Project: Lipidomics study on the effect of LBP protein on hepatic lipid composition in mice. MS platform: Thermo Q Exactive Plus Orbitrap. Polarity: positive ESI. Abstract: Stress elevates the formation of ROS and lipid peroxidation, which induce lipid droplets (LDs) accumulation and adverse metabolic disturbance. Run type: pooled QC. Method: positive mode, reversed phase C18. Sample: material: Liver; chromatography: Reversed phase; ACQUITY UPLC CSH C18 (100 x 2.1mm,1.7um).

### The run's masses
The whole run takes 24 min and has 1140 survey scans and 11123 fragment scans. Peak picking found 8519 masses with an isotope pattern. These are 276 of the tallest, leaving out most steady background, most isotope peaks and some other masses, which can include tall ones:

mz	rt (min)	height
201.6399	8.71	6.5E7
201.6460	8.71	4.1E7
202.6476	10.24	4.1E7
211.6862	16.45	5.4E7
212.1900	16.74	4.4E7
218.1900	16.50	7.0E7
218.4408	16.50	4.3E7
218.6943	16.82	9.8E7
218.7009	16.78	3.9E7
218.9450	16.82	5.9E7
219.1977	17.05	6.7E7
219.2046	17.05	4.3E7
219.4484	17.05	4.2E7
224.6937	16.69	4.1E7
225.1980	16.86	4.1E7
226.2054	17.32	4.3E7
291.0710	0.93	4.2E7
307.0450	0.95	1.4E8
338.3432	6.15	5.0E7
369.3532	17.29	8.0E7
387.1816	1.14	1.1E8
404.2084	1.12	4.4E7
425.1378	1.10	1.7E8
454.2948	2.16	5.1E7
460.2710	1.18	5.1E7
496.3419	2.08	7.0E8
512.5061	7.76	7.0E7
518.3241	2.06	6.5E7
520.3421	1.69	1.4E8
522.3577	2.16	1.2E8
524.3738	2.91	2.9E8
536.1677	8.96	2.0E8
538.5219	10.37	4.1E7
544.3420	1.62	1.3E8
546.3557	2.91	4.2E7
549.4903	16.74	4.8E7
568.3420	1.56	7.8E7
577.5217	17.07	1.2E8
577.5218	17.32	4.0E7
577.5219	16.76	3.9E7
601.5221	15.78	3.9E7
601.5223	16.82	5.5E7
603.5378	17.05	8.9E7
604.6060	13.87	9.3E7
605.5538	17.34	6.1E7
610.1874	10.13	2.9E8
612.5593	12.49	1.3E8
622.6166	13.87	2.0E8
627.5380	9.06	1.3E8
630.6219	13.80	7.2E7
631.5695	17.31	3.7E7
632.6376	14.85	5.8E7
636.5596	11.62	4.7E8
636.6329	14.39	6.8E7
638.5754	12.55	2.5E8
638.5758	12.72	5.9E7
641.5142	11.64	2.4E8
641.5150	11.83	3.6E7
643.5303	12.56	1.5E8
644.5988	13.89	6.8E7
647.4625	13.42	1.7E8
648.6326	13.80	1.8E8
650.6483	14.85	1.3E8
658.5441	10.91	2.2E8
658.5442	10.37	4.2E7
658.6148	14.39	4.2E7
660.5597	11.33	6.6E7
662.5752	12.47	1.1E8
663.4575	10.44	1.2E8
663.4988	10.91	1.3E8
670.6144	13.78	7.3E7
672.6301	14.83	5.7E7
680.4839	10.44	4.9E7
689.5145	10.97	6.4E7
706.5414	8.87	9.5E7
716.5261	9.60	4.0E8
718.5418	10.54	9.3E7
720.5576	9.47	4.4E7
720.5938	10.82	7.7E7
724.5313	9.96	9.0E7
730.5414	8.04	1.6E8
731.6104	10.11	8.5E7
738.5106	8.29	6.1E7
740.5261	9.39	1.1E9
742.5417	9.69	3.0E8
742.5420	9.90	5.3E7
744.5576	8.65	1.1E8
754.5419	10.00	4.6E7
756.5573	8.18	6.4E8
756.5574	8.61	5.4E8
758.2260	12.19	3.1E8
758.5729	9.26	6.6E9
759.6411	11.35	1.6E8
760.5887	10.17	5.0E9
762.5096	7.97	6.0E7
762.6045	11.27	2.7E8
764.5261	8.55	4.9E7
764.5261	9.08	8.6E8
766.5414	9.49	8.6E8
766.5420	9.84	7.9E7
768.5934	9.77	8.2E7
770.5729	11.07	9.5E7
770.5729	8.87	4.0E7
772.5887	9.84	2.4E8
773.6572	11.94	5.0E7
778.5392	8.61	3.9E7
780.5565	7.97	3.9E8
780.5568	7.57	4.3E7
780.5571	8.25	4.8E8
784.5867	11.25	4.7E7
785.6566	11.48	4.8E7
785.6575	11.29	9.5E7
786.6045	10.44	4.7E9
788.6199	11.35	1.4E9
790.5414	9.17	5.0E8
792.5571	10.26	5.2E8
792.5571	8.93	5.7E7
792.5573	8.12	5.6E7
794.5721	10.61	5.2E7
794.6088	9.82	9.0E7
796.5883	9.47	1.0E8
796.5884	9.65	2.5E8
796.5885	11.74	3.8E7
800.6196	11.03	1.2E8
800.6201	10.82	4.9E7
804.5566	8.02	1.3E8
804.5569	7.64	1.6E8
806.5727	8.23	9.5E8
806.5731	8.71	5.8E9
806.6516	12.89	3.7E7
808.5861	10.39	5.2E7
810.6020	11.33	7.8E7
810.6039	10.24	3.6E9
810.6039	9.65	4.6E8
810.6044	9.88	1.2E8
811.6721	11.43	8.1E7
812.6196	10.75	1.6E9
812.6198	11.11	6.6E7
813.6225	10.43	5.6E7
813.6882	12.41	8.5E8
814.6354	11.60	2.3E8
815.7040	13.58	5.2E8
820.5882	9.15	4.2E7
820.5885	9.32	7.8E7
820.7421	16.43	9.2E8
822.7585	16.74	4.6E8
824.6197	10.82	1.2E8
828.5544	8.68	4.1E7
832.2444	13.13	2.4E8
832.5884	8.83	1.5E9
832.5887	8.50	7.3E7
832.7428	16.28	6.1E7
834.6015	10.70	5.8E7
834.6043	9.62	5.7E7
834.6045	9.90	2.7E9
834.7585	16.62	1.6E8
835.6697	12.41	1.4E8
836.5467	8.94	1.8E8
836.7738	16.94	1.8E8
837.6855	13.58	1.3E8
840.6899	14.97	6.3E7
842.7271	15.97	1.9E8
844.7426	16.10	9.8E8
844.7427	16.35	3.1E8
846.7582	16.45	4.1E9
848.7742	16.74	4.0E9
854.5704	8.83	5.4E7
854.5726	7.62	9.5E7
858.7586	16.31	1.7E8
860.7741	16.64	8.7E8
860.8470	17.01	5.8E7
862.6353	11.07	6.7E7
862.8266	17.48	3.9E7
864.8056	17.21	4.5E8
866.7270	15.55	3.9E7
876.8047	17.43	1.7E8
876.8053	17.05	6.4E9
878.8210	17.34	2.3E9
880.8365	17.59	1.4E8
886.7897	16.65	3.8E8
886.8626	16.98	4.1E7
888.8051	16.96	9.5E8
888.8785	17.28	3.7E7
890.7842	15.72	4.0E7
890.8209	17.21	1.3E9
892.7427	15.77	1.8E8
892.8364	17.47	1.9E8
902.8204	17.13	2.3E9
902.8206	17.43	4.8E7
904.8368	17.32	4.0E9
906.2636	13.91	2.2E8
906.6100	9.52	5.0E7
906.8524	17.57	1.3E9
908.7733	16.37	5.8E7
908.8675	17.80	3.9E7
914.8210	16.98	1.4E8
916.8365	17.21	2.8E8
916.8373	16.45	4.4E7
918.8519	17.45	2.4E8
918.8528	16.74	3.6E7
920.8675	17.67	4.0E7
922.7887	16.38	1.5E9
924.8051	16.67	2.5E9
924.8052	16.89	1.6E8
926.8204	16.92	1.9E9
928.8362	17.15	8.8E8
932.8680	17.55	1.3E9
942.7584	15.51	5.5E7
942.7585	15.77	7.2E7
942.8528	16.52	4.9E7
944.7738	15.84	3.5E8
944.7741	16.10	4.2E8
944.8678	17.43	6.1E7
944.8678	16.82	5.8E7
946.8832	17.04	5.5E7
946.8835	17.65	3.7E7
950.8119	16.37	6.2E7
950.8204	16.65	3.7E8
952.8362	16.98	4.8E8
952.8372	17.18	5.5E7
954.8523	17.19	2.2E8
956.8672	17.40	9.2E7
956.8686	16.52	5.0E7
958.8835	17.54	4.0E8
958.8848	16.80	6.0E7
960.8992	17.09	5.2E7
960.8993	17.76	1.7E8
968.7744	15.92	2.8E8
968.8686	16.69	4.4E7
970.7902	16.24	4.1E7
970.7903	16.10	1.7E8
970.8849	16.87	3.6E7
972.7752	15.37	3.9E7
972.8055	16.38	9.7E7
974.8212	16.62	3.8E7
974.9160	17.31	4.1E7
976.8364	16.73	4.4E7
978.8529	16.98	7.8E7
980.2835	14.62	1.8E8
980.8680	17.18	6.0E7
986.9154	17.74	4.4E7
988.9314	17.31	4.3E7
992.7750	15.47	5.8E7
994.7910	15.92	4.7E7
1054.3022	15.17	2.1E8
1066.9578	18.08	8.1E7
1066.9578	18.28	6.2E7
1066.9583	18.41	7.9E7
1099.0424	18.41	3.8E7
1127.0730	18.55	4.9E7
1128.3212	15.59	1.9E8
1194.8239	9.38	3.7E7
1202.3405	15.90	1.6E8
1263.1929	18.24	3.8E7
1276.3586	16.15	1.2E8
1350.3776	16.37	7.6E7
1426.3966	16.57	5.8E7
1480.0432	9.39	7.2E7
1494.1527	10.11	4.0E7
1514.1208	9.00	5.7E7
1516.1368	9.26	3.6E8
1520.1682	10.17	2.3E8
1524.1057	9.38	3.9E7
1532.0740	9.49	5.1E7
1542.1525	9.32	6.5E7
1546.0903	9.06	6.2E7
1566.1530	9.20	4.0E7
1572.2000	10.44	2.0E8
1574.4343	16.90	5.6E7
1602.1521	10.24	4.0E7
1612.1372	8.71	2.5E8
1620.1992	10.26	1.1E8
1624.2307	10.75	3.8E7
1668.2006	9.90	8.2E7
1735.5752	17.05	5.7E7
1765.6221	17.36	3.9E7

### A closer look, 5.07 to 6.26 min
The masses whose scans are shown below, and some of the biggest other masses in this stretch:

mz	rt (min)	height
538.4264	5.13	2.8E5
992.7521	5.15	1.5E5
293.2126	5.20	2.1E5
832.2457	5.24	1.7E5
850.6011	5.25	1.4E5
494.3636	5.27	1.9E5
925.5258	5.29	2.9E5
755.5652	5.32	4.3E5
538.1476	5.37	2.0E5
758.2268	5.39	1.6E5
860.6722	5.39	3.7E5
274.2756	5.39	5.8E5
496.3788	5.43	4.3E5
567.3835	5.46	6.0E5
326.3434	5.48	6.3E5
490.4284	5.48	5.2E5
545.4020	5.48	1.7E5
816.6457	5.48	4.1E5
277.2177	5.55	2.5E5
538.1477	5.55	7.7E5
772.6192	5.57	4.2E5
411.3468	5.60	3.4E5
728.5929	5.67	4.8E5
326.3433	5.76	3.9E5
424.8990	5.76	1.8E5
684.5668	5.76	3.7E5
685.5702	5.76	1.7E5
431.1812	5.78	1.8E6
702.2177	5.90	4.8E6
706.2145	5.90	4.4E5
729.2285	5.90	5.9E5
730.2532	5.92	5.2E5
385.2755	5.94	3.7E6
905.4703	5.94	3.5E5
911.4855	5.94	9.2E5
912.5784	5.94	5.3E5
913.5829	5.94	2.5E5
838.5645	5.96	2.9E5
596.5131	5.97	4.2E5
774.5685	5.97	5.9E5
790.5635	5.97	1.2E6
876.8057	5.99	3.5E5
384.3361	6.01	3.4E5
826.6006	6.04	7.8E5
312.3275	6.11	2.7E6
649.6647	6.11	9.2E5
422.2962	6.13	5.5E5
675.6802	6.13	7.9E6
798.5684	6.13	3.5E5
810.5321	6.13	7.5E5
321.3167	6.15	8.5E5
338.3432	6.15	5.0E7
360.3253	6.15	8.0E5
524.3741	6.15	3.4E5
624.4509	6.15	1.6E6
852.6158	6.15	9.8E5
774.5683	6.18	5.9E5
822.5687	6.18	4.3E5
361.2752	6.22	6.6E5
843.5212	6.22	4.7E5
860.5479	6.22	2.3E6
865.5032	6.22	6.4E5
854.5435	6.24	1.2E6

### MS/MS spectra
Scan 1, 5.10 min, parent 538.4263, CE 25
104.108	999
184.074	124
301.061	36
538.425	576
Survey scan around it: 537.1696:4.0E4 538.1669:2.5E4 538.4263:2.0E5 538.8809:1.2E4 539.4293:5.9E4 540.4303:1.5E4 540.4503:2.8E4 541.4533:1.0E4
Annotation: C28H61NO6P+; most likely C28H60NO6P as [M+H]+. No structure assigned. Estimated probability 0.96.
Annotated peaks:
104.108 C5H14NO+
184.074 C5H15NO4P+
538.425 precursor

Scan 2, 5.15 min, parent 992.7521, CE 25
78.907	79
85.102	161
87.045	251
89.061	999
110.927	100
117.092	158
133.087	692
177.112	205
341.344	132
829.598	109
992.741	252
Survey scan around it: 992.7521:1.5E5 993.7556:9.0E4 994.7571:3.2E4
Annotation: Tentatively CCCCCCCCCCCCCCCCCCOCCOCCOCCOCCOCCOCCOCCOCCOCCOCCOCCOCCOCCOCCOCCOCCO or a related isomer (C50H102O17, [M+NH4]+). Estimated probability 0.51.
Annotated peaks:
85.102 C6H13+
87.045 C4H7O2+
89.061 C4H9O2+
117.092 C6H13O2+
133.087 C6H13O3+
341.344 C22H45O2+

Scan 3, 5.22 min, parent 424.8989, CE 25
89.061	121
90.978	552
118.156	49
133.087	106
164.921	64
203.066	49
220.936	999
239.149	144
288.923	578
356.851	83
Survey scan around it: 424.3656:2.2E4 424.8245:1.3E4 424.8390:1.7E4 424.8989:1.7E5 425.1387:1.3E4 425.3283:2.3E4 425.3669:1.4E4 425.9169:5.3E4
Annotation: By mass alone: 133.087 C6H13O3+, 89.061 C4H9O2+. Formula: undetermined. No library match.

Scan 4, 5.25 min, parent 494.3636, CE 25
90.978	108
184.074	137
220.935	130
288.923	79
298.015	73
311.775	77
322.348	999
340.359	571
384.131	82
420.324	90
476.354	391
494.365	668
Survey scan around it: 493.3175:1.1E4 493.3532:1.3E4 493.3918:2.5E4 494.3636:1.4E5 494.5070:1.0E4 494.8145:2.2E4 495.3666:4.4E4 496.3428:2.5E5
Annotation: Ion formula C25H53NO6P+; adduct and structure open.

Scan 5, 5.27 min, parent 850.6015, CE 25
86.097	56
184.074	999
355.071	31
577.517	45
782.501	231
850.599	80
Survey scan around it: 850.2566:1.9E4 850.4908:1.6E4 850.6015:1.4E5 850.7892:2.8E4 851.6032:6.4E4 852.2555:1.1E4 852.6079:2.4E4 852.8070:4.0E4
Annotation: C48H85NO9P+; most likely C48H84NO9P as [M+H]+. No structure assigned. Estimated probability 0.87. Class: Glycerophospholipids.
Annotated peaks:
86.097 C5H12N+
184.074 C5H15NO4P+
850.599 precursor

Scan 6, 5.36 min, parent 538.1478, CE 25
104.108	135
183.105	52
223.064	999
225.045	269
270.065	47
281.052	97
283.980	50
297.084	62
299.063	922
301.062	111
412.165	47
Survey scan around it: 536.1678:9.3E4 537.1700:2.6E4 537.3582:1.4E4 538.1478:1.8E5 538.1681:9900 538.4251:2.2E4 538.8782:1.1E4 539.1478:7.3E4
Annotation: Likely siloxane background ion. Estimated probability 0.95.

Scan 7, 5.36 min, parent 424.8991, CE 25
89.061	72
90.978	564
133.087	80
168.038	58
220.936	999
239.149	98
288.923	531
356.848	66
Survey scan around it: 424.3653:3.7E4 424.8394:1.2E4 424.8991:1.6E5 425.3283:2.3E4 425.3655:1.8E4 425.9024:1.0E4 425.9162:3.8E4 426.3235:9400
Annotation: Likely inorganic or metal-containing ion. A better scan would help confirm this. Estimated probability 0.78.

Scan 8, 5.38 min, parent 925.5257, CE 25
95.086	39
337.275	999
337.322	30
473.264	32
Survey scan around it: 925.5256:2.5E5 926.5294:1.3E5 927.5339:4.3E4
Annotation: [M+H]+ of C45H82O15P2; probably DLCL 36:4, CCCCCC=CC=CCCCCCCCCC(=O)OCC(O)COP(=O)(O)OCC(O)COP(=O)(O)OCC(O)COC(=O)CCCCCCCCC=CC=CCCCCC or a near isomer. Estimated probability 0.73. Class: Glycerophospholipids.
Structure candidates for C45H82O15P2 [M+H]+, most likely first:
DLCL 36:4, CCCCCC=CC=CCCCCCCCCC(=O)OCC(O)COP(=O)(O)OCC(O)COP(=O)(O)OCC(O)COC(=O)CCCCCCCCC=CC=CCCCCC 39%
other 61%
Annotated peaks:
337.275 C21H37O3+

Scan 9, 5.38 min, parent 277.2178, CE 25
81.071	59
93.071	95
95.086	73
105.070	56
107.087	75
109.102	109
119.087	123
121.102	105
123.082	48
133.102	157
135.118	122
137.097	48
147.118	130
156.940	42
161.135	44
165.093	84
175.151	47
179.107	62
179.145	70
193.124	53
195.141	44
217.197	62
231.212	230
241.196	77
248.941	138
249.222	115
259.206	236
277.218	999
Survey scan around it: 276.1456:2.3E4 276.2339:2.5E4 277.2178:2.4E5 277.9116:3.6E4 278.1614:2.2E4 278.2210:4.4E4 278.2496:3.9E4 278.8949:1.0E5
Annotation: Ion formula C18H29O2+; adduct and structure open. Estimated probability 1.00.
Annotated peaks:
81.071 C6H9+
93.071 C7H9+
95.086 C7H11+
105.070 C8H9+
107.087 C8H11+
109.102 C8H13+
119.087 C9H11+
121.102 C9H13+
123.082 C8H11O+
133.102 C10H13+
135.118 C10H15+
137.097 C9H13O+
147.118 C11H15+
161.135 C12H17+
165.093 C10H13O2+
175.151 C13H19+
179.107 C11H15O2+ loss of C7H14
179.145 C12H19O+ loss of C6H10O
193.124 C12H17O2+ loss of C6H12
195.141 C12H19O2+ loss of C6H10
217.197 C16H25+ loss of C2H4O2
231.212 C17H27+ loss of CH2O2
241.196 C18H25+ loss of 2 H2O
277.218 precursor

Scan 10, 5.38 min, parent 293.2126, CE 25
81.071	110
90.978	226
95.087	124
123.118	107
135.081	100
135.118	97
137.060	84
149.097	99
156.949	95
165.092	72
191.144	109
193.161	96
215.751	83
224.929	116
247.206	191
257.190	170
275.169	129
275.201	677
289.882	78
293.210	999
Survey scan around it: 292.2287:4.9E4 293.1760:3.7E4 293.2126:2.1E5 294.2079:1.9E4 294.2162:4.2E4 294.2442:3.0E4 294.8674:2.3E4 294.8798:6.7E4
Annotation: By mass alone: 149.097 C10H13O+, 135.118 C10H15+, 123.118 C9H15+, 95.087 C7H11+, 81.071 C6H9+. Formula: undetermined. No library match.

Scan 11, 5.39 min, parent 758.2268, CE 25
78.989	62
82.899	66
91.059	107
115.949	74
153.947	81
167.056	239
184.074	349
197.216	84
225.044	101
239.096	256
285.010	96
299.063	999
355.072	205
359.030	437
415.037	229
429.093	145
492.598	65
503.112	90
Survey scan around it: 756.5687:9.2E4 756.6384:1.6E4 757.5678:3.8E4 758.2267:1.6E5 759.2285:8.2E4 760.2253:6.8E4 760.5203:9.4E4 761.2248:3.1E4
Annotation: Likely siloxane background ion. Estimated probability 0.95.

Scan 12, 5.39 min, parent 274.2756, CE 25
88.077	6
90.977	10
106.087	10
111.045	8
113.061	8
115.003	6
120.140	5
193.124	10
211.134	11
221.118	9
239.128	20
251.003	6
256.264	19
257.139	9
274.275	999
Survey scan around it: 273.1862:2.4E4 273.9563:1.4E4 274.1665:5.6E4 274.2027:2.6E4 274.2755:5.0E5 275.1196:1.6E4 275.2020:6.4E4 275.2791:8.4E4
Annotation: Ion formula probably C16H36NO2+.

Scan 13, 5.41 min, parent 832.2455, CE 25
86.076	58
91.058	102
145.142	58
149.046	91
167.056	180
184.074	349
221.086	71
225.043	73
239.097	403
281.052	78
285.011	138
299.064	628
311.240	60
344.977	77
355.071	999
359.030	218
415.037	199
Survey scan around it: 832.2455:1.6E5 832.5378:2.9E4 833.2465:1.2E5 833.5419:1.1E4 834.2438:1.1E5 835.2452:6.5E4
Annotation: Likely siloxane background ion. Estimated probability 0.95.

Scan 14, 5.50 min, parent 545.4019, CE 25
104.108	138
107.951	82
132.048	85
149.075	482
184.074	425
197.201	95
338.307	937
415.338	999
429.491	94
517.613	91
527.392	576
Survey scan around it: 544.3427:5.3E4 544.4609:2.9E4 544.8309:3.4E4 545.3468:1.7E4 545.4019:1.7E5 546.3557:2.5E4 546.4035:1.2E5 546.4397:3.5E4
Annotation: Mass differences fit H2O to 527.392. By mass alone: 104.108 C5H14NO+. Candidate ion formulas, none certain: C29H57N2O5S+ 0.11. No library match.

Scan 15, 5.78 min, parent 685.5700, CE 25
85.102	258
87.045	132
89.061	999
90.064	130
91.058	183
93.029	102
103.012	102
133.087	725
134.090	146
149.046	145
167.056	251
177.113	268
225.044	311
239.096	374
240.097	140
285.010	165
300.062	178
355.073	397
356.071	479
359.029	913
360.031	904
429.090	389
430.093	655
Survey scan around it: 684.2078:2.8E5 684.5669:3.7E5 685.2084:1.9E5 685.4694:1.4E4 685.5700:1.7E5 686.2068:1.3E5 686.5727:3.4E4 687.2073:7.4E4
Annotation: Ion formula C36H78NO10+; adduct and structure open. The selected precursor is its M+1 isotope peak. The spectrum may be mixed.

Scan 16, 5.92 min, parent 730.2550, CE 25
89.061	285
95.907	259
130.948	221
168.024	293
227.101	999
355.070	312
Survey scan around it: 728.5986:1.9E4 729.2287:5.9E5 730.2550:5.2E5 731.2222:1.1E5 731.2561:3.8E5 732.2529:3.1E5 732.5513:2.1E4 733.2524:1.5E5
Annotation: By mass alone: 89.061 C4H9O2+. Possible markers: 89.061 (polyethylene glycol unit). Candidate ion formulas, none certain: C42H43Cl2FNO5+ 0.10. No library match.

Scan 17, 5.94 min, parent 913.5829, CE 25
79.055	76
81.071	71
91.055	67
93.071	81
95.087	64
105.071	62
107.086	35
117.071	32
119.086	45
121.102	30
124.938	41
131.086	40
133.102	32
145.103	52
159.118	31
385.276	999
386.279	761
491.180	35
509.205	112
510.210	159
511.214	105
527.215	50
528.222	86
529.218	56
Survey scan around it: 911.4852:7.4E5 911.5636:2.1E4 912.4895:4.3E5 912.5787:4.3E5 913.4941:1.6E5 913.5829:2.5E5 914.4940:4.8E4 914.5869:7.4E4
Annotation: By mass alone: 145.103 C11H13+, 105.071 C8H9+, 95.087 C7H11+, 93.071 C7H9+, 91.055 C7H7+, 81.071 C6H9+, 79.055 C6H7+. Formula: undetermined. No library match.

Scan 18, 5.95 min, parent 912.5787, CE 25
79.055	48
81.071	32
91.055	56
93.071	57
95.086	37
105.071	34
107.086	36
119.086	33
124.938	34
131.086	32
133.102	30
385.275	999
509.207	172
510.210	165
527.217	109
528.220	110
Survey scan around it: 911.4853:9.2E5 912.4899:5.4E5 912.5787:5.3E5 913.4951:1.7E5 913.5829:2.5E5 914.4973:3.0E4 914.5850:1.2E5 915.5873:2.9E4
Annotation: Ion formula probably C52H83NO10P+. The spectrum may be mixed.
Annotated peaks:
79.055 C6H7+
91.055 C7H7+
93.071 C7H9+
385.275 C18H42O6P+
510.210 C28H33NO6P+
528.220 C28H35NO7P+

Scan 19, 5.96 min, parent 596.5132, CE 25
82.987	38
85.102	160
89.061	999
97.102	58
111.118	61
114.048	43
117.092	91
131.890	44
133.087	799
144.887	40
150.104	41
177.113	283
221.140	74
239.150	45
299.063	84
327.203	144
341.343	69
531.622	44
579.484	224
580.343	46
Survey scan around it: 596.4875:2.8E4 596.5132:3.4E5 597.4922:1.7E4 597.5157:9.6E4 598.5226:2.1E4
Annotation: Tentatively CCCCCCCCCCCCCCCCCCOCCOCCOCCOCCOCCOCCOCCO or a related isomer (C32H66O8, [M+NH4]+). Estimated probability 0.56. Class: Organooxygen compounds.
Annotated peaks:
85.102 C6H13+
97.102 C7H13+
111.118 C8H15+
117.092 C6H13O2+

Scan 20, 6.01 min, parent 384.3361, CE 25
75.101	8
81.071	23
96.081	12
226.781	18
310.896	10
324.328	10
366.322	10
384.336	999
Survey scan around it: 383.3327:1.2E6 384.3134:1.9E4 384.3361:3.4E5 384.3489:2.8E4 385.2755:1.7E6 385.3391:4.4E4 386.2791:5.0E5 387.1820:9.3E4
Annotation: Ion formula C27H43O+; adduct and structure open. The selected precursor is its M+1 isotope peak.

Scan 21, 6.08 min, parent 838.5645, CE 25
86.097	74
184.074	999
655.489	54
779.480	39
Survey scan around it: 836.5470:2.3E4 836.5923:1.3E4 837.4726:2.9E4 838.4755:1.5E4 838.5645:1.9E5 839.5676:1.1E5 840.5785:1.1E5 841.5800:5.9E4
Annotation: Ion formula C46H81NO10P+; adduct and structure open. Estimated probability 0.97. Class: Glycerophospholipids.
Annotated peaks:
86.097 C5H12N+
184.074 C5H15NO4P+
655.489 C41H68O4P+

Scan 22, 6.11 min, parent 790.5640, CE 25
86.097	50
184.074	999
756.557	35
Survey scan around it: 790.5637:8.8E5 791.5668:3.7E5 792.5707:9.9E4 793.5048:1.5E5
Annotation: C42H81NO10P+; most likely C42H80NO10P as [M+H]+. No structure assigned. Estimated probability 0.94. Class: Glycerophospholipids.
Annotated peaks:
86.097 C5H12N+
184.074 C5H15NO4P+

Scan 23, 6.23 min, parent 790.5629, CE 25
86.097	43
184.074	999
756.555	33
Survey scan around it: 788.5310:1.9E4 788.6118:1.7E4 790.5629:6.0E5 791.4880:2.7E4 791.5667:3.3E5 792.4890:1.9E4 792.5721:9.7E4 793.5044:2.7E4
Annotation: C42H81NO10P+; most likely C42H80NO10P as [M+H]+. No structure assigned. Estimated probability 0.94. Class: Glycerophospholipids.
Annotated peaks:
86.097 C5H12N+
184.074 C5H15NO4P+

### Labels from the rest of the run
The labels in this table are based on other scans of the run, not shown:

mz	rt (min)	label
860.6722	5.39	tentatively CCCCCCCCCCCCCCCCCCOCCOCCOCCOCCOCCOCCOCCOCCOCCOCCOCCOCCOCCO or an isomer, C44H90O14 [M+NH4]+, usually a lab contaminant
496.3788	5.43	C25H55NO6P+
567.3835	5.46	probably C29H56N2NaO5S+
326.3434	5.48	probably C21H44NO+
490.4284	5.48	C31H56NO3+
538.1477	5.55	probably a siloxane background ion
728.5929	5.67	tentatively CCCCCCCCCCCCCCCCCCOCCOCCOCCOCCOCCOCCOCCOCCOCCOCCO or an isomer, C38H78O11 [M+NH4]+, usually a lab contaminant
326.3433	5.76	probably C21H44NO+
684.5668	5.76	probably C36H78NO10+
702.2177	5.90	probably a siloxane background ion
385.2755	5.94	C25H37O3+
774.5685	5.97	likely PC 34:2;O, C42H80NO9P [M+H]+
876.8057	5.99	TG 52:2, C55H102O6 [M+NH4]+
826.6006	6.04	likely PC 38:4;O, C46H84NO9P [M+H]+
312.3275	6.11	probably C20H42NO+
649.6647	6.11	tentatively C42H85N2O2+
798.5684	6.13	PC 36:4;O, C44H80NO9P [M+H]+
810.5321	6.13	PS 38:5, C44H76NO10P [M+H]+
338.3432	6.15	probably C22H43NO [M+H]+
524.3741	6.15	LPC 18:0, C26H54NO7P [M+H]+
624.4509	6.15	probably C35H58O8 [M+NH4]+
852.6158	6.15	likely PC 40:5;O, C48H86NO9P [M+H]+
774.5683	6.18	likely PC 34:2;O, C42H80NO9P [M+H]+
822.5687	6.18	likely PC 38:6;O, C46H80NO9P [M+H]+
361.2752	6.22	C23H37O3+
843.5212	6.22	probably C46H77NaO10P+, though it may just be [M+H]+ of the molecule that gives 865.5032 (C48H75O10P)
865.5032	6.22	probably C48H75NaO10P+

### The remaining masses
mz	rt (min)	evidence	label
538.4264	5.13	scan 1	probably C28H60NO6P [M+H]+
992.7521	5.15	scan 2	tentatively CCCCCCCCCCCCCCCCCCOCCOCCOCCOCCOCCOCCOCCOCCOCCOCCOCCOCCOCCOCCOCCOCCO or an isomer, C50H102O17 [M+NH4]+, usually a lab contaminant
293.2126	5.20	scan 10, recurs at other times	unknown (perhaps background, or a peak's tail)
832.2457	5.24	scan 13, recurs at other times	probably a siloxane background ion (perhaps background, or a peak's tail)
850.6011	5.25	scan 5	probably C48H84NO9P [M+H]+
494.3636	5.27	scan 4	probably C25H53NO6P+
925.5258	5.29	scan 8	likely DLCL 36:4 or an isomer, C45H82O15P2 [M+H]+
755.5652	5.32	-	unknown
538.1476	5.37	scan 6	probably a siloxane background ion
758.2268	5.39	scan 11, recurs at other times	probably a siloxane background ion (perhaps background, or a peak's tail)
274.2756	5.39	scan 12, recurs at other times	tentatively C16H36NO2+ (perhaps background, or a peak's tail)
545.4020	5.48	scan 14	unknown
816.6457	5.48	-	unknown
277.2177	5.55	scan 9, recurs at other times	C18H29O2+ (perhaps background, or a peak's tail)
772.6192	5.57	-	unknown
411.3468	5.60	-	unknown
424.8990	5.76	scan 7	probably an inorganic or metal-containing ion
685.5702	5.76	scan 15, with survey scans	probably an isotope peak of 684.5668
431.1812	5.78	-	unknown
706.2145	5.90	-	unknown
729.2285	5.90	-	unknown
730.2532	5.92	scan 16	unknown
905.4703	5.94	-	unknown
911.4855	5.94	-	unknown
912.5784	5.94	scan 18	tentatively C52H83NO10P+ (the spectrum may be mixed)
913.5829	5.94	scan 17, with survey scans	probably an isotope peak of 912.5784
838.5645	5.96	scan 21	C46H81NO10P+
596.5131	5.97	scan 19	tentatively CCCCCCCCCCCCCCCCCCOCCOCCOCCOCCOCCOCCOCCO or an isomer, C32H66O8 [M+NH4]+, usually a lab contaminant
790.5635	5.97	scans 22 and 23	probably C42H80NO10P [M+H]+
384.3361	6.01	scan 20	perhaps an isotope peak of C27H43O+
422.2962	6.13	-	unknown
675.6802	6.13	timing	probably [2M+H]+ of the molecule that gives 338.3432 (C22H43NO)
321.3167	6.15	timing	probably [M+H-NH3]+ of the molecule that gives 338.3432 (C22H43NO)
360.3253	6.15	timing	probably [M+Na]+ of the molecule that gives 338.3432 (C22H43NO)
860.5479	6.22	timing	probably [M+NH4]+ of the molecule that gives 865.5032 (C48H75O10P)
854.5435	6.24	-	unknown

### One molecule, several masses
- At 6.15 min, 4 masses probably come from one molecule, C22H43NO: 338.3432 [M+H]+, 360.3253 [M+Na]+, 675.6802 [2M+H]+ and 321.3167 [M+H-NH3]+.
- At 6.22 min, 2 masses probably come from one molecule, C48H75O10P: 865.5032 [M+Na]+ and 860.5479 [M+NH4]+.